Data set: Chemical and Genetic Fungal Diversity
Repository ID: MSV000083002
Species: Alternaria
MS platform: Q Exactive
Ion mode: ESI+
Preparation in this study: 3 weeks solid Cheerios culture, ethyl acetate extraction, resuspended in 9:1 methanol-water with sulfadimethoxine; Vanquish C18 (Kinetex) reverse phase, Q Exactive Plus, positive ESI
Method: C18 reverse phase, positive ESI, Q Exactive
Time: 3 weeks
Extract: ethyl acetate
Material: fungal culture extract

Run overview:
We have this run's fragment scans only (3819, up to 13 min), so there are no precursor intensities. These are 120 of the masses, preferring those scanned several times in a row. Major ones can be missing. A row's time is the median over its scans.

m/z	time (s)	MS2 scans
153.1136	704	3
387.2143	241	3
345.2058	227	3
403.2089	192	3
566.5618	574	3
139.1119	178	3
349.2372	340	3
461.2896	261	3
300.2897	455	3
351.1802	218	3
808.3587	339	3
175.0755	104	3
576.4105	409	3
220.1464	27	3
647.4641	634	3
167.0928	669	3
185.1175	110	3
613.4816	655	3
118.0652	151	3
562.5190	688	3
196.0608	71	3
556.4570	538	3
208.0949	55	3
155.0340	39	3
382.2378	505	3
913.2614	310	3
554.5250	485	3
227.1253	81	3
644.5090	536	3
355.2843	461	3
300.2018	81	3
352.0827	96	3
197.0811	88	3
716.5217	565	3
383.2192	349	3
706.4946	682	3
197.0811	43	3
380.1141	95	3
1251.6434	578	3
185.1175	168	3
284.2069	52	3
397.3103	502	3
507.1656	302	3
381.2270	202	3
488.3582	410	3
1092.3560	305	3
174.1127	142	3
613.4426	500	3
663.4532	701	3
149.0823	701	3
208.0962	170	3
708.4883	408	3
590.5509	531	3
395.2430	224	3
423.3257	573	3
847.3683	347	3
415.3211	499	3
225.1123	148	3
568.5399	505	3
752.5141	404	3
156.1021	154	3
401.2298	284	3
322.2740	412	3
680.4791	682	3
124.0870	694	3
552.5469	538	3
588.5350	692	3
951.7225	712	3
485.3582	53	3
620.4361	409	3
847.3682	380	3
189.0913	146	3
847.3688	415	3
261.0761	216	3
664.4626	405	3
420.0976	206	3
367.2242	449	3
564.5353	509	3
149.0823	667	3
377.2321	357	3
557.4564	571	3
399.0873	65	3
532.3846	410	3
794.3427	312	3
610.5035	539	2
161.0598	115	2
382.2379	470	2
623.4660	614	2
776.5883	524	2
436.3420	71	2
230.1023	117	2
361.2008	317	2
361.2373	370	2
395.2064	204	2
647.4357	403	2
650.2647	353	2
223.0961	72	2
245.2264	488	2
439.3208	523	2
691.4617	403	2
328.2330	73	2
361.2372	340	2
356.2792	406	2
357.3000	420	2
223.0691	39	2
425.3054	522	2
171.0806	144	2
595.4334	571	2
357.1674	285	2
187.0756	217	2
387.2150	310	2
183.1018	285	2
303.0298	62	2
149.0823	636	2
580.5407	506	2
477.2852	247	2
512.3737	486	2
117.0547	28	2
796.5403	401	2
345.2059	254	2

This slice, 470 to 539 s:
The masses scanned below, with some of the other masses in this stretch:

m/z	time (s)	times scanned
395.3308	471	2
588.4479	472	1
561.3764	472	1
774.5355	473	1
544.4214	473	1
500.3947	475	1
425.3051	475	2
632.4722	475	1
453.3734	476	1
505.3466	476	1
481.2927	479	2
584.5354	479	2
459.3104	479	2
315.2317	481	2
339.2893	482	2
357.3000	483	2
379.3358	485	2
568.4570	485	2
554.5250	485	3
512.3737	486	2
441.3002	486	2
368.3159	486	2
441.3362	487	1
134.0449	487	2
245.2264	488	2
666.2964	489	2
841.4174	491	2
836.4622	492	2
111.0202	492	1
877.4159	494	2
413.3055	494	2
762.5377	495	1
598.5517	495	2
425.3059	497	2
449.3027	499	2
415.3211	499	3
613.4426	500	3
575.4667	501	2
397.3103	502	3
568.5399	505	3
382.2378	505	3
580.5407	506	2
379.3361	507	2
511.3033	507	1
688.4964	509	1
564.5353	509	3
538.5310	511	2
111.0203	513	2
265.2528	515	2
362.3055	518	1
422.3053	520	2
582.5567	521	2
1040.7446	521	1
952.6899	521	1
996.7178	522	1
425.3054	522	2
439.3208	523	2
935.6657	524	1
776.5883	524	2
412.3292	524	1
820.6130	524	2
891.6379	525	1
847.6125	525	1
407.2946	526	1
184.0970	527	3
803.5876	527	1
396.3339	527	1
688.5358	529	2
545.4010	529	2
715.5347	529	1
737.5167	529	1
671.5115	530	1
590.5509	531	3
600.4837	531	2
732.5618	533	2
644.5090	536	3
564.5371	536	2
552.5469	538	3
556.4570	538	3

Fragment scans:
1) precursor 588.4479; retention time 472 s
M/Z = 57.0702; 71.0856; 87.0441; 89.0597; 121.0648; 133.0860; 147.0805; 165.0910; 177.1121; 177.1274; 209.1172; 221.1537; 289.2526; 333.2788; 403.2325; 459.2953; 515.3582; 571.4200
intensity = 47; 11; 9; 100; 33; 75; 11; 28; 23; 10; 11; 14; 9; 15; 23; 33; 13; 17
C32H62NO8+; most likely C32H58O8 as [M+NH4]+. No structure assigned. Estimated probability 0.98. Likely class: Benzene and substituted derivatives.
Assigned peaks: 571.4200 = C32H59O8+ (NH3 lost); 515.3582 = C28H51O8+ (C4H11N lost); 459.2953 = C24H43O8+ (C8H19N lost); 403.2325 = C20H35O8+ (C12H27N lost); 289.2526 = C20H33O+; 221.1537 = C14H21O2+; 209.1172 = C12H17O3+; 177.1274 = C12H17O+; 165.0910 = C10H13O2+; 147.0805 = C10H11O+; 121.0648 = C8H9O+; 87.0441 = C4H7O2+; 71.0856 = C5H11+; 57.0702 = C4H9+

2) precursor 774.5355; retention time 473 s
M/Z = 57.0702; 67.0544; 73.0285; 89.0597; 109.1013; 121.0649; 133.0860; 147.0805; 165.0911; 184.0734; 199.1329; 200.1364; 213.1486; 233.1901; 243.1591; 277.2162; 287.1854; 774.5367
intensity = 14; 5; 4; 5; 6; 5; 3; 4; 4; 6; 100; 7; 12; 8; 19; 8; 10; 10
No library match. No confident formula. Small ions: 121.0649 C8H9O+, 109.1013 C8H13+, 89.0597 C4H9O2+, 57.0702 C4H9+.

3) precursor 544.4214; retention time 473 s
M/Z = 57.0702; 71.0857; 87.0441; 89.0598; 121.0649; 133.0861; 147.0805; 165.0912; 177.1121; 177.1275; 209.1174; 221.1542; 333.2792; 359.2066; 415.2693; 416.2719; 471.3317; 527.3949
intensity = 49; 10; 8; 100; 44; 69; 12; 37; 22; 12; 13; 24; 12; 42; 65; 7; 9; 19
Ion formula C30H58NO7+; adduct and structure open. Estimated probability 1.00. Likely class: Benzene and substituted derivatives.
Assigned peaks: 527.3949 = C30H55O7+ (NH3 lost); 471.3317 = C26H47O7+ (C4H11N lost); 415.2693 = C22H39O7+ (C8H19N lost); 359.2066 = C18H31O7+ (C12H27N lost); 221.1542 = C14H21O2+; 209.1174 = C12H17O3+; 177.1275 = C12H17O+; 165.0912 = C10H13O2+; 147.0805 = C10H11O+; 121.0649 = C8H9O+; 87.0441 = C4H7O2+; 71.0857 = C5H11+; 57.0702 = C4H9+

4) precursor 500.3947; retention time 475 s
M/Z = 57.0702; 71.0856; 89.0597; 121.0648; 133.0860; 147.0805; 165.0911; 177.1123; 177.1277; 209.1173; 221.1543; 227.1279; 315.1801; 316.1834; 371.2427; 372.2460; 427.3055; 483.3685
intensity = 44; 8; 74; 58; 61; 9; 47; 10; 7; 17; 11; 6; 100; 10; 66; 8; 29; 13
Ion formula C28H54NO6+; adduct and structure open. Estimated probability 1.00. Likely class: Benzene and substituted derivatives.
Assigned peaks: 483.3685 = C28H51O6+ (NH3 lost); 427.3055 = C24H43O6+ (C4H11N lost); 371.2427 = C20H35O6+ (C8H19N lost); 315.1801 = C16H27O6+ (C12H27N lost); 227.1279 = C12H19O4+; 221.1543 = C14H21O2+; 209.1173 = C12H17O3+; 177.1277 = C12H17O+; 165.0911 = C10H13O2+; 147.0805 = C10H11O+; 121.0648 = C8H9O+; 71.0856 = C5H11+; 57.0702 = C4H9+

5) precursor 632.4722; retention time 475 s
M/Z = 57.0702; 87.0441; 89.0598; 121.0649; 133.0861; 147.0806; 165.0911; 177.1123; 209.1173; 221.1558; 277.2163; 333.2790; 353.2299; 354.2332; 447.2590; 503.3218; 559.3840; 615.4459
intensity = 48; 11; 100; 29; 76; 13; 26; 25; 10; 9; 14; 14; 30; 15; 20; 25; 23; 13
Ion formula C34H66NO9+; adduct and structure open. Estimated probability 1.00. Likely class: Benzene and substituted derivatives.
Assigned peaks: 615.4459 = C34H63O9+ (NH3 lost); 559.3840 = C30H55O9+ (C4H11N lost); 503.3218 = C26H47O9+ (C8H19N lost); 447.2590 = C22H39O9+ (C12H27N lost); 333.2790 = C22H37O2+; 277.2163 = C18H29O2+; 209.1173 = C12H17O3+; 165.0911 = C10H13O2+; 147.0806 = C10H11O+; 121.0649 = C8H9O+; 87.0441 = C4H7O2+; 57.0702 = C4H9+

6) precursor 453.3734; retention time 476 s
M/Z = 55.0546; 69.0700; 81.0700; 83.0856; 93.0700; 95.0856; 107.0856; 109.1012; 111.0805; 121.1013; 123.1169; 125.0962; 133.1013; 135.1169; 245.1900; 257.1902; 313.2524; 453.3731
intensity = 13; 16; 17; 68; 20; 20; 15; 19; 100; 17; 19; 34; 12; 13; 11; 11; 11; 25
C31H49O2+; most likely C31H48O2 as [M+H]+. No structure assigned. Estimated probability 0.81.
Structure candidates for C31H48O2 [M+H]+, most likely first: 13% C=C(CC(=O)C(C)C1CCC2(C)C3=C(CCC12C)C1(C)CCC(=O)C(C)(C)C1CC3)C(C)C (in silico); 87% other
Assigned peaks: 453.3731 = precursor; 313.2524 = C22H33O+ (C9H16O lost); 257.1902 = C18H25O+ (C13H24O lost); 245.1900 = C17H25O+; 135.1169 = C10H15+; 133.1013 = C10H13+; 125.0962 = C8H13O+; 123.1169 = C9H15+; 111.0805 = C7H11O+; 109.1012 = C8H13+; 107.0856 = C8H11+; 95.0856 = C7H11+; 93.0700 = C7H9+; 83.0856 = C6H11+; 81.0700 = C6H9+; 69.0700 = C5H9+; 55.0546 = C4H7+

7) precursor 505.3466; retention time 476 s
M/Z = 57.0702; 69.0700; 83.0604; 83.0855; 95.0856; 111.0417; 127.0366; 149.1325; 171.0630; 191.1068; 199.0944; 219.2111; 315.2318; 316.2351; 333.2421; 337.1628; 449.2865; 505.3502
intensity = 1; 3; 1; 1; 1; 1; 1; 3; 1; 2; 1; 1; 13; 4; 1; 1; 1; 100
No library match. No confident formula. Small ions: 149.1325 C11H17+, 95.0856 C7H11+, 83.0855 C6H11+, 83.0604 C4H7N2+, 69.0700 C5H9+, 57.0702 C4H9+.

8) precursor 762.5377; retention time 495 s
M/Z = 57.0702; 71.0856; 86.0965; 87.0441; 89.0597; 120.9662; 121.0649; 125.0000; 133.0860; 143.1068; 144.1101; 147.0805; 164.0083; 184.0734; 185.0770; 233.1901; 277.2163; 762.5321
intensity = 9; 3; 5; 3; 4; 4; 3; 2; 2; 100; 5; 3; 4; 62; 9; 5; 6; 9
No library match. No confident formula. Small ions: 143.1068 C8H15O2+, 86.0965 C5H12N+, 57.0702 C4H9+.

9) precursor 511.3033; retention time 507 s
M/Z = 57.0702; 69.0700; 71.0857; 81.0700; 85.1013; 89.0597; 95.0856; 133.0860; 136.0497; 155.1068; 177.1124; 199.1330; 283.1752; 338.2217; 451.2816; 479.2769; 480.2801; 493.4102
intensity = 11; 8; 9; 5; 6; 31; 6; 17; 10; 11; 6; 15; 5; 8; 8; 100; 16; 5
C29H44NaO6+; most likely C29H44O6 as [M+Na]+. No structure assigned. Estimated probability 0.97.
Assigned peaks: 479.2769 = C28H40NaO5+ (CH4O lost); 451.2816 = C27H40NaO4+ (C2H4O2 lost); 199.1330 = C11H19O3+; 155.1068 = C9H15O2+; 95.0856 = C7H11+; 85.1013 = C6H13+; 81.0700 = C6H9+; 71.0857 = C5H11+; 69.0700 = C5H9+; 57.0702 = C4H9+

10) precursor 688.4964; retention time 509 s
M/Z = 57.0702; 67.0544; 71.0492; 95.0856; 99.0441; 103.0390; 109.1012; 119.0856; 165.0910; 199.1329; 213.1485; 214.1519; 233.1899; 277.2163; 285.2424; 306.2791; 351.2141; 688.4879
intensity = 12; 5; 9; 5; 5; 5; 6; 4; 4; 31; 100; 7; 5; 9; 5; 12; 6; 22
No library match. No confident formula. Small ions: 109.1012 C8H13+, 99.0441 C5H7O2+, 71.0492 C4H7O+, 57.0702 C4H9+.

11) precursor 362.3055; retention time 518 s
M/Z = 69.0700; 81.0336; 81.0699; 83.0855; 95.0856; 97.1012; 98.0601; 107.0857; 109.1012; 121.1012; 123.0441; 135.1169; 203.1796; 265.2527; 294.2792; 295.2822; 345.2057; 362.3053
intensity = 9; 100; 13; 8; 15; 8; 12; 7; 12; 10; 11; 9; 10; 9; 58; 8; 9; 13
Ion formula C23H40NO2+; adduct and structure open. Estimated probability 1.00.
Assigned peaks: 362.3053 = precursor; 294.2792 = C19H36NO+ (C4H4O lost); 265.2527 = C18H33O+ (C5H7NO lost); 203.1796 = C15H23+ (C8H17NO2 lost); 135.1169 = C10H15+; 123.0441 = C7H7O2+; 109.1012 = C8H13+; 107.0857 = C8H11+; 98.0601 = C5H8NO+; 97.1012 = C7H13+; 95.0856 = C7H11+; 83.0855 = C6H11+; 81.0699 = C6H9+; 81.0336 = C5H5O+; 69.0700 = C5H9+

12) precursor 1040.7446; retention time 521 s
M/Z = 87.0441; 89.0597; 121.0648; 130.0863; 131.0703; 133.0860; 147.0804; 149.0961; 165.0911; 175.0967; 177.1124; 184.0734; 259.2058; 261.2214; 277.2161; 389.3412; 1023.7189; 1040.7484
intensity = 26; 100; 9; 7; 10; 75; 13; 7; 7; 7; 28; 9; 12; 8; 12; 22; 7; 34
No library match. No confident formula. Small ions: 149.0961 C10H13O+, 133.0860 C6H13O3+, 131.0703 C6H11O3+, 130.0863 C6H12NO2+, 121.0648 C8H9O+, 89.0597 C4H9O2+, 87.0441 C4H7O2+. Often a marker: 133.0860 (polyethylene glycol unit), 89.0597 (polyethylene glycol unit); isomers are possible.

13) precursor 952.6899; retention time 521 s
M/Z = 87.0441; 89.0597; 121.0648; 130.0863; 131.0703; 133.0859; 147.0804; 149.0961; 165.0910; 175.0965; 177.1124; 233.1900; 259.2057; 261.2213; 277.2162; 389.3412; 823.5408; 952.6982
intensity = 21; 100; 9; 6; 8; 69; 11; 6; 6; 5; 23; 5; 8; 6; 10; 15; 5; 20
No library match. No confident formula. Small ions: 149.0961 C10H13O+, 133.0859 C6H13O3+, 131.0703 C6H11O3+, 130.0863 C6H12NO2+, 121.0648 C8H9O+, 89.0597 C4H9O2+, 87.0441 C4H7O2+. Often a marker: 133.0859 (polyethylene glycol unit), 89.0597 (polyethylene glycol unit); isomers are possible.

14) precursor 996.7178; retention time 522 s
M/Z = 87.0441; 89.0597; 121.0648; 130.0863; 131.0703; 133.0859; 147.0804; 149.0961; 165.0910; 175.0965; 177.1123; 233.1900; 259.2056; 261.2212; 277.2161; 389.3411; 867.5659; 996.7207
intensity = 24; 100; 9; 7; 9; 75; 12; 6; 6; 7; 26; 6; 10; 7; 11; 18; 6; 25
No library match. No confident formula. Small ions: 149.0961 C10H13O+, 133.0859 C6H13O3+, 131.0703 C6H11O3+, 130.0863 C6H12NO2+, 121.0648 C8H9O+, 89.0597 C4H9O2+, 87.0441 C4H7O2+. Often a marker: 133.0859 (polyethylene glycol unit), 89.0597 (polyethylene glycol unit); isomers are possible.

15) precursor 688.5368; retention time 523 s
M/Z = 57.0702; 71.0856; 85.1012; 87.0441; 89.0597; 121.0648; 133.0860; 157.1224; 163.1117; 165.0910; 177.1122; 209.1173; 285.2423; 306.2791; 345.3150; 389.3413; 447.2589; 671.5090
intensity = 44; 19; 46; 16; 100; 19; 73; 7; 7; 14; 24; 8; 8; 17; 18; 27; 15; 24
C38H74NO9+; most likely C38H70O9 as [M+NH4]+. No structure assigned. Estimated probability 0.75. Likely class: Phenol ethers.
Structure candidates for C38H70O9 [M+NH4]+, most likely first: 30% CCCCCCCCOCCOCCOCCOCCOCCOCCOCCOCCOc1ccc(CCCCCCCC)cc1; 4% CCCCCCCCCCCCCCCCOCCOCCOCCOCCOCCOCCOCCOCCOc1ccccc1; 66% other
Assigned peaks: 671.5090 = C38H71O9+ (NH3 lost); 447.2589 = C22H39O9+; 345.3150 = C24H41O+; 306.2791 = C20H36NO+; 285.2423 = C17H33O3+; 209.1173 = C12H17O3+; 165.0910 = C10H13O2+; 163.1117 = C11H15O+; 157.1224 = C9H17O2+; 121.0648 = C8H9O+; 87.0441 = C4H7O2+; 85.1012 = C6H13+; 71.0856 = C5H11+; 57.0702 = C4H9+

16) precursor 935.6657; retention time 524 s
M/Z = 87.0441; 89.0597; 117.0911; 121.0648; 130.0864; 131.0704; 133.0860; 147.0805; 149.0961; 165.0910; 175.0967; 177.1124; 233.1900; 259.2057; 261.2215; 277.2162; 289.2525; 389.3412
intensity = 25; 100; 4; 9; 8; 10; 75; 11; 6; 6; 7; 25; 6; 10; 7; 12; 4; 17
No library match. No confident formula. Small ions: 149.0961 C10H13O+, 133.0860 C6H13O3+, 131.0704 C6H11O3+, 130.0864 C6H12NO2+, 121.0648 C8H9O+, 89.0597 C4H9O2+, 87.0441 C4H7O2+. Often a marker: 133.0860 (polyethylene glycol unit), 89.0597 (polyethylene glycol unit); isomers are possible.

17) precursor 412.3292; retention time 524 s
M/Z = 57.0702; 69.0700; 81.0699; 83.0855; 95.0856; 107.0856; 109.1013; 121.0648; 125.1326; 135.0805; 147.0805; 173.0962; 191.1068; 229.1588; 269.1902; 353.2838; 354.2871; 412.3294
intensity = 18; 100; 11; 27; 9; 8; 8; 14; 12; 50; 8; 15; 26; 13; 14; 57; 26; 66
Ion formula probably C28H43O2+. The selected precursor is its M+1 isotope peak. Estimated probability 0.72.

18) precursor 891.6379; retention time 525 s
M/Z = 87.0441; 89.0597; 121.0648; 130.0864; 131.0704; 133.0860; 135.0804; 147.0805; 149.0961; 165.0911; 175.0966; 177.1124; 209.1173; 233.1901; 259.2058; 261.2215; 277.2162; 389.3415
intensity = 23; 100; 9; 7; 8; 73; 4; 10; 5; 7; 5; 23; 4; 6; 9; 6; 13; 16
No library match. No confident formula. Small ions: 149.0961 C10H13O+, 133.0860 C6H13O3+, 131.0704 C6H11O3+, 130.0864 C6H12NO2+, 121.0648 C8H9O+, 89.0597 C4H9O2+, 87.0441 C4H7O2+. Often a marker: 133.0860 (polyethylene glycol unit), 89.0597 (polyethylene glycol unit); isomers are possible.

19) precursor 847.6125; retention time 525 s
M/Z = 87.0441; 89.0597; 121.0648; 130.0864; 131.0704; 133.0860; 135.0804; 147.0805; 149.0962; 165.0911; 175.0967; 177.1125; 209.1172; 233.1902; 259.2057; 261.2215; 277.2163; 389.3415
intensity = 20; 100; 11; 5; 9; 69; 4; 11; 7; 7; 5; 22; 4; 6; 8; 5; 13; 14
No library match. No confident formula. Small ions: 165.0911 C10H13O2+, 149.0962 C10H13O+, 133.0860 C6H13O3+, 131.0704 C6H11O3+, 121.0648 C8H9O+, 89.0597 C4H9O2+, 87.0441 C4H7O2+. Often a marker: 133.0860 (polyethylene glycol unit), 89.0597 (polyethylene glycol unit); isomers are possible.

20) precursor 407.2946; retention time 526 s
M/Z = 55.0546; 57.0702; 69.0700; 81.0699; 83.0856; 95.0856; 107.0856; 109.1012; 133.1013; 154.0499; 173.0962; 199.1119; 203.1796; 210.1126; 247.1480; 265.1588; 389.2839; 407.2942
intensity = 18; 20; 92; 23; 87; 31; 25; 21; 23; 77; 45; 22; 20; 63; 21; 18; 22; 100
Ion formula probably C28H39O2+. This scan alone may not settle the call. Estimated probability 0.86.
Assigned peaks: 407.2942 = precursor; 389.2839 = C28H37O+ (H2O lost); 265.1588 = C19H21O+ (C9H18O lost); 247.1480 = C19H19+ (C9H20O2 lost); 203.1796 = C15H23+; 199.1119 = C14H15O+; 173.0962 = C12H13O+; 133.1013 = C10H13+; 109.1012 = C8H13+; 107.0856 = C8H11+; 95.0856 = C7H11+; 83.0856 = C6H11+; 81.0699 = C6H9+; 69.0700 = C5H9+; 57.0702 = C4H9+; 55.0546 = C4H7+

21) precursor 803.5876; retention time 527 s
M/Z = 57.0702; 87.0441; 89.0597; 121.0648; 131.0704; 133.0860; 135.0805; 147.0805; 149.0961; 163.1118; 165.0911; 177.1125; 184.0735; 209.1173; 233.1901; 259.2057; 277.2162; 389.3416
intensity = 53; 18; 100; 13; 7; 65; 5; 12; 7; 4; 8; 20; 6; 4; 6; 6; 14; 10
Ion formula probably C44H83O12+. Estimated probability 0.58.
Structure candidates for C44H82O12 [M+H]+, most likely first: 14% CCCCCCCCOCCOCCOCCOCCOCCOCCOCCOCCOCCOCCOCCOc1ccc(CCCCCCCC)cc1; 86% other
Assigned peaks: 389.3416 = C26H45O2+; 277.2162 = C18H29O2+; 259.2057 = C18H27O+; 233.1901 = C16H25O+; 209.1173 = C12H17O3+; 165.0911 = C10H13O2+; 163.1118 = C11H15O+; 149.0961 = C10H13O+; 147.0805 = C10H11O+; 135.0805 = C9H11O+; 131.0704 = C6H11O3+; 121.0648 = C8H9O+; 87.0441 = C4H7O2+; 57.0702 = C4H9+

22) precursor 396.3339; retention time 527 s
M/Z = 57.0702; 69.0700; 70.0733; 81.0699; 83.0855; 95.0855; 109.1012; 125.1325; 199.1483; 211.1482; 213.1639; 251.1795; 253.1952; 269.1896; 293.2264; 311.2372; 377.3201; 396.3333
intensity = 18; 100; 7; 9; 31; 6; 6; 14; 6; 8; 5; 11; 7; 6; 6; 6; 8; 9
Ion formula probably C28H43O+. Estimated probability 0.90. Likely class: Steroids and steroid derivatives. The selected precursor is its M+1 isotope peak.

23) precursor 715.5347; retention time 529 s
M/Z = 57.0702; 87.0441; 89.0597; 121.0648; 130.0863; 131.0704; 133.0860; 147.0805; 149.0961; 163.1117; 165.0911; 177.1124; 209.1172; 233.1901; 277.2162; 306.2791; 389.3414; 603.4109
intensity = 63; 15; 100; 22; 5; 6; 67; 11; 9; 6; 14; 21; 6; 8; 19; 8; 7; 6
Ion formula probably C40H75O10+. This ion alone may not settle the call. Estimated probability 0.89.
Assigned peaks: 603.4109 = C32H59O10+ (C8H16 lost); 389.3414 = C26H45O2+; 277.2162 = C18H29O2+; 233.1901 = C16H25O+; 209.1172 = C12H17O3+; 165.0911 = C10H13O2+; 163.1117 = C11H15O+; 149.0961 = C10H13O+; 147.0805 = C10H11O+; 131.0704 = C6H11O3+; 121.0648 = C8H9O+; 87.0441 = C4H7O2+; 57.0702 = C4H9+

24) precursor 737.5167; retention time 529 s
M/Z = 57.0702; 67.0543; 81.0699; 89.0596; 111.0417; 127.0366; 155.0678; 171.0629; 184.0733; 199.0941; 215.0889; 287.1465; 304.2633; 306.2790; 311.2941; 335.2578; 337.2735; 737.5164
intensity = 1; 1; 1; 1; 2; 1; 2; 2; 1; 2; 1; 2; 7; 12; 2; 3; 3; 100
C40H74NaO10+; most likely C40H74O10 as [M+Na]+. No structure assigned. Estimated probability 0.90. Likely class: Benzene and substituted derivatives. This ion alone may not settle the call.
Assigned peaks: 737.5164 = precursor; 337.2735 = C21H37O3+; 335.2578 = C21H35O3+; 311.2941 = C20H39O2+; 287.1465 = C12H24NaO6+; 215.0889 = C8H16NaO5+; 199.0941 = C8H16NaO4+; 171.0629 = C6H12NaO4+; 155.0678 = C6H12NaO3+; 127.0366 = C4H8NaO3+; 111.0417 = C4H8NaO2+; 81.0699 = C6H9+; 67.0543 = C5H7+; 57.0702 = C4H9+

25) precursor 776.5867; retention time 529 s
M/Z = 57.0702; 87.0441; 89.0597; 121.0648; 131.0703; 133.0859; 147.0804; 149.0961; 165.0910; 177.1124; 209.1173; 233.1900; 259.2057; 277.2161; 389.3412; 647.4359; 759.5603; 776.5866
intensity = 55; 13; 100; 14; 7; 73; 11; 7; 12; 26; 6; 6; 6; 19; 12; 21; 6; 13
C42H82NO11+; most likely C42H78O11 as [M+NH4]+. No structure assigned. Estimated probability 0.75.
Assigned peaks: 776.5866 = precursor; 759.5603 = C42H79O11+ (NH3 lost); 647.4359 = C34H63O11+ (C8H19N lost); 389.3412 = C26H45O2+; 277.2161 = C18H29O2+; 259.2057 = C18H27O+; 233.1900 = C16H25O+; 209.1173 = C12H17O3+; 165.0910 = C10H13O2+; 149.0961 = C10H13O+; 147.0804 = C10H11O+; 131.0703 = C6H11O3+; 121.0648 = C8H9O+; 87.0441 = C4H7O2+; 57.0702 = C4H9+

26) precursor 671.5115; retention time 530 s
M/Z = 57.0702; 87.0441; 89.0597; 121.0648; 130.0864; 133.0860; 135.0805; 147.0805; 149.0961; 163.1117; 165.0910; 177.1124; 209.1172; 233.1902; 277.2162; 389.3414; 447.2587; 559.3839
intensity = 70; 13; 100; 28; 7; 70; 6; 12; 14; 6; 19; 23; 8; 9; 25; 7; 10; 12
Appears at about the same time as scan 15, and together they fit one molecule, C38H70O9, as [M+NH4]+ there and [M+H]+ here. Without that clue: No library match. Tentative formulas, best first: C38H71O9+, score 0.20. Small ions: 163.1117 C11H15O+, 149.0961 C10H13O+, 135.0805 C9H11O+, 133.0860 C6H13O3+, 130.0864 C6H12NO2+, 121.0648 C8H9O+, 89.0597 C4H9O2+, 87.0441 C4H7O2+, 57.0702 C4H9+. Often a marker: 133.0860 (polyethylene glycol unit), 89.0597 (polyethylene glycol unit); isomers are possible.

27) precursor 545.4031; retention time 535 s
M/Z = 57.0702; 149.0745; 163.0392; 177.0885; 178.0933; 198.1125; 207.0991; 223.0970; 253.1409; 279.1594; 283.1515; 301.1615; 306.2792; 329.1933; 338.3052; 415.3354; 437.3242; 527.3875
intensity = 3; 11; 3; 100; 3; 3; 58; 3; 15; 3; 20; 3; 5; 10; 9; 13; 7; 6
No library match. No confident formula.

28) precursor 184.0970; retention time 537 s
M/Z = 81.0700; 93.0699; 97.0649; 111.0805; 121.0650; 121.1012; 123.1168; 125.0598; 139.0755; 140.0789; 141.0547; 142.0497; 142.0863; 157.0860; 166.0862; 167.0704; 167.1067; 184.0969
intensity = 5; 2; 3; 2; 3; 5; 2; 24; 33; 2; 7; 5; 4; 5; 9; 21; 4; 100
C9H14NO3+; most likely C9H13NO3 as [M+H]+. No structure assigned. Estimated probability 0.91.
Structure candidates for C9H13NO3 [M+H]+, most likely first: 15% 3-Aipta, CC(=O)C1=C(O)C(C(C)C)NC1=O; 85% other
Assigned peaks: 184.0969 = precursor; 167.0704 = C9H11O3+ (NH3 lost); 166.0862 = C9H12NO2+ (H2O lost); 157.0860 = C8H13O3+ (HCN lost); 142.0863 = C7H12NO2+ (C2H2O lost); 142.0497 = C6H8NO3+ (C3H6 lost); 141.0547 = C7H9O3+ (C2H5N lost); 139.0755 = C8H11O2+ (CH3NO lost); 125.0598 = C7H9O2+ (C2H5NO lost); 121.0650 = C8H9O+ (CH5NO2 lost); 111.0805 = C7H11O+ (C2H3NO2 lost); 97.0649 = C6H9O+ (C3H5NO2 lost); 93.0699 = C7H9+ (C2H5NO3 lost); 81.0700 = C6H9+ (C3H5NO3 lost)

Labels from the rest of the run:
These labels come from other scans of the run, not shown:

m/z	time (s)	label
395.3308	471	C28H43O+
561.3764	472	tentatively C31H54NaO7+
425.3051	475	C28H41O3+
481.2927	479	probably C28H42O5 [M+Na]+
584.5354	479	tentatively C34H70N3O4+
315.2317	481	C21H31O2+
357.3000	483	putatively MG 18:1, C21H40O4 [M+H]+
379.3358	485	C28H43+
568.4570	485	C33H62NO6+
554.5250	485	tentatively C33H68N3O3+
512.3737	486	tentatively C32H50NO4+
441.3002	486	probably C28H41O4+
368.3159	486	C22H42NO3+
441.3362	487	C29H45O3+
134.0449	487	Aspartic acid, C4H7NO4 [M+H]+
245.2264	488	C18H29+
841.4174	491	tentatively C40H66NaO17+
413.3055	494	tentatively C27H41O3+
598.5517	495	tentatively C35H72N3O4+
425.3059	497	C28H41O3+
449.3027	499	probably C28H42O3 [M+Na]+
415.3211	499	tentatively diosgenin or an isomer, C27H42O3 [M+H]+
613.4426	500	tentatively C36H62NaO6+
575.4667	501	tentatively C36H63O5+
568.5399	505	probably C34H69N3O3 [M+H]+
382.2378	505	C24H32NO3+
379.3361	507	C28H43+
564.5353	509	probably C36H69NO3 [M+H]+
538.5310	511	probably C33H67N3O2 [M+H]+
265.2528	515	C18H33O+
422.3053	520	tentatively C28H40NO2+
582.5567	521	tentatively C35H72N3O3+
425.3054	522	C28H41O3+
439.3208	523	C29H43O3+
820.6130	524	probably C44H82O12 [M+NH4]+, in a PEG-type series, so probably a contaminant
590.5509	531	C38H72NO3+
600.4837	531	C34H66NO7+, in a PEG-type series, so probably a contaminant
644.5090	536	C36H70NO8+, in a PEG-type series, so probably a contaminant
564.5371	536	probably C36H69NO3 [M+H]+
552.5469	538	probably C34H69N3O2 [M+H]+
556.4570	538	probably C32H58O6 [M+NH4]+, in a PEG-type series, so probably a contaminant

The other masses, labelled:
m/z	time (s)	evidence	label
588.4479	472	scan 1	probably C32H58O8 [M+NH4]+
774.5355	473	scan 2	unknown
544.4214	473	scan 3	C30H58NO7+
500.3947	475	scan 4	C28H54NO6+
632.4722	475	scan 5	C34H66NO9+
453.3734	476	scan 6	probably C31H48O2 [M+H]+
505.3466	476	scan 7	unknown
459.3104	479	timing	probably [M+H]+ of the molecule that gives 481.2927 (C28H42O5)
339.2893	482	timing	probably [M+H-H2O]+ of the molecule that gives 357.3000 (putatively MG 18:1)
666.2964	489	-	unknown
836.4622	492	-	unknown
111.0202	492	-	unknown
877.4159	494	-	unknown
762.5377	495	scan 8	unknown
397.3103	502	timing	probably [M+H-H2O]+ of the molecule that gives 415.3211 (tentatively diosgenin or an isomer)
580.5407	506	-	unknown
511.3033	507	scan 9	probably C29H44O6 [M+Na]+
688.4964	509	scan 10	unknown
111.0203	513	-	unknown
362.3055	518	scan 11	C23H40NO2+
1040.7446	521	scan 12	unknown
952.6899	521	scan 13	unknown
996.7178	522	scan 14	unknown
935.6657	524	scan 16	unknown
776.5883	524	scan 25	probably C42H78O11 [M+NH4]+, in a PEG-type series, so probably a contaminant
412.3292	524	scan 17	perhaps an isotope peak of C28H43O2+
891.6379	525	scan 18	unknown
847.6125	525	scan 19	unknown
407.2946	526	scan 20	tentatively C28H39O2+
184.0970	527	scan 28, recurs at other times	probably C9H13NO3 [M+H]+ (perhaps background, or a peak's tail)
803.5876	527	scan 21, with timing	probably [M+H]+ of the molecule that gives 820.6130 (C44H82O12), in a PEG-type series, so probably a contaminant
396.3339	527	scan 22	perhaps an isotope peak of C28H43O+
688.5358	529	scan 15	probably C38H70O9 [M+NH4]+, in a PEG-type series, so probably a contaminant
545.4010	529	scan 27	unknown
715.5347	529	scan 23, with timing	probably [M+H]+ of the molecule that gives 737.5167 (C40H74O10)
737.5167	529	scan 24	probably C40H74O10 [M+Na]+
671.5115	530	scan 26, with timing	probably [M+H]+ of the molecule that gives 688.5358 (C38H70O9), in a PEG-type series, so probably a contaminant
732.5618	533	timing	probably [M+NH4]+ of the molecule that gives 737.5167 (C40H74O10)

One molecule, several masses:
- At 479 s, 2 masses probably come from one molecule, C28H42O5: 481.2927 [M+Na]+ and 459.3104 [M+H]+.
- At 483 s, 2 masses probably come from one molecule, putatively MG 18:1 (C21H40O4): 357.3000 [M+H]+ and 339.2893 [M+H-H2O]+.
- At 499 s, 2 masses probably come from one molecule, tentatively diosgenin or an isomer (C27H42O3): 415.3211 [M+H]+ and 397.3103 [M+H-H2O]+.
- At 524 s, 2 masses probably come from one molecule, C44H82O12, in a PEG-type series, so probably a contaminant: 820.6130 [M+NH4]+ and 803.5876 [M+H]+.
- At 529 s, 2 masses probably come from one molecule, C38H70O9, in a PEG-type series, so probably a contaminant: 688.5358 [M+NH4]+ and 671.5115 [M+H]+.
- At 529 s, 3 masses probably come from one molecule, C40H74O10: 737.5167 [M+Na]+, 715.5347 [M+H]+ and 732.5618 [M+NH4]+.